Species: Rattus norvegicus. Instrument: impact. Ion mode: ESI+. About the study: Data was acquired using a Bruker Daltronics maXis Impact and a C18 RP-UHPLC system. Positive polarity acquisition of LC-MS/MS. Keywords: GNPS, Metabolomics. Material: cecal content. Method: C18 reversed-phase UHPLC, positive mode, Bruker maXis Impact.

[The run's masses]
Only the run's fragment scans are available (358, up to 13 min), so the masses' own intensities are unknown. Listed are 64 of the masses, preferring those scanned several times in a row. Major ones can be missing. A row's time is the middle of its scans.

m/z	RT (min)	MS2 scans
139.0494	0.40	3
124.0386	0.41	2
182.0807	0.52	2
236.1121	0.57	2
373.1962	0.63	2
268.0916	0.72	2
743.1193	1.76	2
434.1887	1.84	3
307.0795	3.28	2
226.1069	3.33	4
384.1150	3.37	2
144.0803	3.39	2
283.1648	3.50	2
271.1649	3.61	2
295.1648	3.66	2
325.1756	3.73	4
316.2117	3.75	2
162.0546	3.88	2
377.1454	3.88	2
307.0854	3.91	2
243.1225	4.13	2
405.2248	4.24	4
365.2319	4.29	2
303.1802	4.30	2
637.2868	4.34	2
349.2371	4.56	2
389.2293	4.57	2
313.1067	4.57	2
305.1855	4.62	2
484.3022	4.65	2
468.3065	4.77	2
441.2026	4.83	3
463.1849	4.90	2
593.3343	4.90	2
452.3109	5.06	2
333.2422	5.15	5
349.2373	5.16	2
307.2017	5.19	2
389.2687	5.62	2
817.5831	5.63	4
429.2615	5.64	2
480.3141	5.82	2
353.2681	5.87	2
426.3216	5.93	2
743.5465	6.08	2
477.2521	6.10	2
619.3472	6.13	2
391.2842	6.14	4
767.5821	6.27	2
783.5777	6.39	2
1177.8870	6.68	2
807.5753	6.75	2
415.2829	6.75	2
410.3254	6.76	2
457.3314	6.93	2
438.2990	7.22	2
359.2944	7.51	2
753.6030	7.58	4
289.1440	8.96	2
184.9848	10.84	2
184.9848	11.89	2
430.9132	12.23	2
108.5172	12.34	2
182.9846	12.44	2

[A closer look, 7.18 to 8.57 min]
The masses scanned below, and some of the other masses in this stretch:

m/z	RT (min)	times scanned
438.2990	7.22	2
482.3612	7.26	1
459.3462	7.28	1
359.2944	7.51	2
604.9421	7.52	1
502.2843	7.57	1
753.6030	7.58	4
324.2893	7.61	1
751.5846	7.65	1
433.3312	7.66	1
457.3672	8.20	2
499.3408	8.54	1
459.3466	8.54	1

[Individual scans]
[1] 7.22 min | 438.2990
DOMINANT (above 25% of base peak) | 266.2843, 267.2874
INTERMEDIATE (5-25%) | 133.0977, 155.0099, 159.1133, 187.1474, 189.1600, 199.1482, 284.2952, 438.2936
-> C21H44NO6P, [M+H]+: LPE O-16:1 or an isomer (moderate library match).
Assigned peaks:
  155.0099 = C3H8O5P+
  266.2843 = C18H36N+
  284.2952 = C18H38NO+
  438.2936 = C21H45NO6P+ (precursor)

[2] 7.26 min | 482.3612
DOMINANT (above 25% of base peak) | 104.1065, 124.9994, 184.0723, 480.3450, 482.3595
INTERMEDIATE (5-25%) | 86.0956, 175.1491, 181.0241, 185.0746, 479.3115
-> Likely the lipid LPC O-16:0 (C24H52NO6P, [M+H]+).
Assigned peaks:
  86.0956 = C5H12N+
  104.1065 = C5H14NO+
  124.9994 = C2H6O4P+
  181.0241 = C5H10O5P+
  184.0723 = C5H15NO4P+
  482.3595 = C24H53NO6P+ (precursor)

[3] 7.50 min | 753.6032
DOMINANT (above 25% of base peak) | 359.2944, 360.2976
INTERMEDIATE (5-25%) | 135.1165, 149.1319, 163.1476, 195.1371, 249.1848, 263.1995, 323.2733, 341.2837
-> The ion is C48H81O6+. Class: Steroids and steroid derivatives.
Assigned peaks:
  135.1165 = C10H15+
  149.1319 = C11H17+
  163.1476 = C12H19+
  195.1371 = C12H19O2+
  249.1848 = C16H25O2+
  263.1995 = C17H27O2+
  323.2733 = C24H35+
  341.2837 = C24H37O+
  359.2944 = C24H39O2+

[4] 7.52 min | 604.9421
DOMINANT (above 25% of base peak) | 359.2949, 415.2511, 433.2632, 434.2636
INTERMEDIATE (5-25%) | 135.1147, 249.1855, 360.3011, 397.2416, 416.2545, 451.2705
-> Unknown.

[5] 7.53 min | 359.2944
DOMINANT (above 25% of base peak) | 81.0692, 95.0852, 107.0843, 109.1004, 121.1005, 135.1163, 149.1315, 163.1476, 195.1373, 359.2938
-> The ion is C24H39O2+. Class: Steroids and steroid derivatives.
Assigned peaks:
  81.0692 = C6H9+
  95.0852 = C7H11+
  107.0843 = C8H11+
  109.1004 = C8H13+
  121.1005 = C9H13+
  135.1163 = C10H15+
  149.1315 = C11H17+
  163.1476 = C12H19+
  195.1373 = C12H19O2+
  359.2938 = C24H39O2+ (precursor)

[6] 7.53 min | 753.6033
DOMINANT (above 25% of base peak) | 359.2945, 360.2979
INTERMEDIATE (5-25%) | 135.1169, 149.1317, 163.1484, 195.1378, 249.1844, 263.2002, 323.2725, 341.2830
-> The ion is C48H81O6+. Class: Steroids and steroid derivatives.
Assigned peaks:
  135.1169 = C10H15+
  149.1317 = C11H17+
  163.1484 = C12H19+
  195.1378 = C12H19O2+
  249.1844 = C16H25O2+
  263.2002 = C17H27O2+
  323.2725 = C24H35+
  341.2830 = C24H37O+
  359.2945 = C24H39O2+

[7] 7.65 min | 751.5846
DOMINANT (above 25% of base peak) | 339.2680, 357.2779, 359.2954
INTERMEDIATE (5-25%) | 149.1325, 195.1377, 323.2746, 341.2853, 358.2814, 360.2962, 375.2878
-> Low-mass fragments fit 149.1325 C11H17+.

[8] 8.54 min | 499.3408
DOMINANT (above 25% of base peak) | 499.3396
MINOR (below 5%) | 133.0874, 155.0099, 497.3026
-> Ion formula probably C29H48NaO5+. This scan alone may not settle the call.

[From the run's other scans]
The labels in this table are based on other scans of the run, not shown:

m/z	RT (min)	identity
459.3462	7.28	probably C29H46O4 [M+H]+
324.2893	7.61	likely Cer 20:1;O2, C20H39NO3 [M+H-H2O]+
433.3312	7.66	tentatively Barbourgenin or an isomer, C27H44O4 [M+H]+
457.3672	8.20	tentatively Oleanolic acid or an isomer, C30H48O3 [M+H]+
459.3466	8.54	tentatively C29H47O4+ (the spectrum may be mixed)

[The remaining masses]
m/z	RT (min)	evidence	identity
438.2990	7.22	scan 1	tentatively LPE O-16:1 or an isomer, C21H44NO6P [M+H]+
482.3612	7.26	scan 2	likely LPC O-16:0, C24H52NO6P [M+H]+
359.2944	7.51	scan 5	C24H39O2+
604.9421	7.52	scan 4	not assigned
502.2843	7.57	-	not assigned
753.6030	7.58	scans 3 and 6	C48H81O6+
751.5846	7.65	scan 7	not assigned
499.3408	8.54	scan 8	tentatively C29H48NaO5+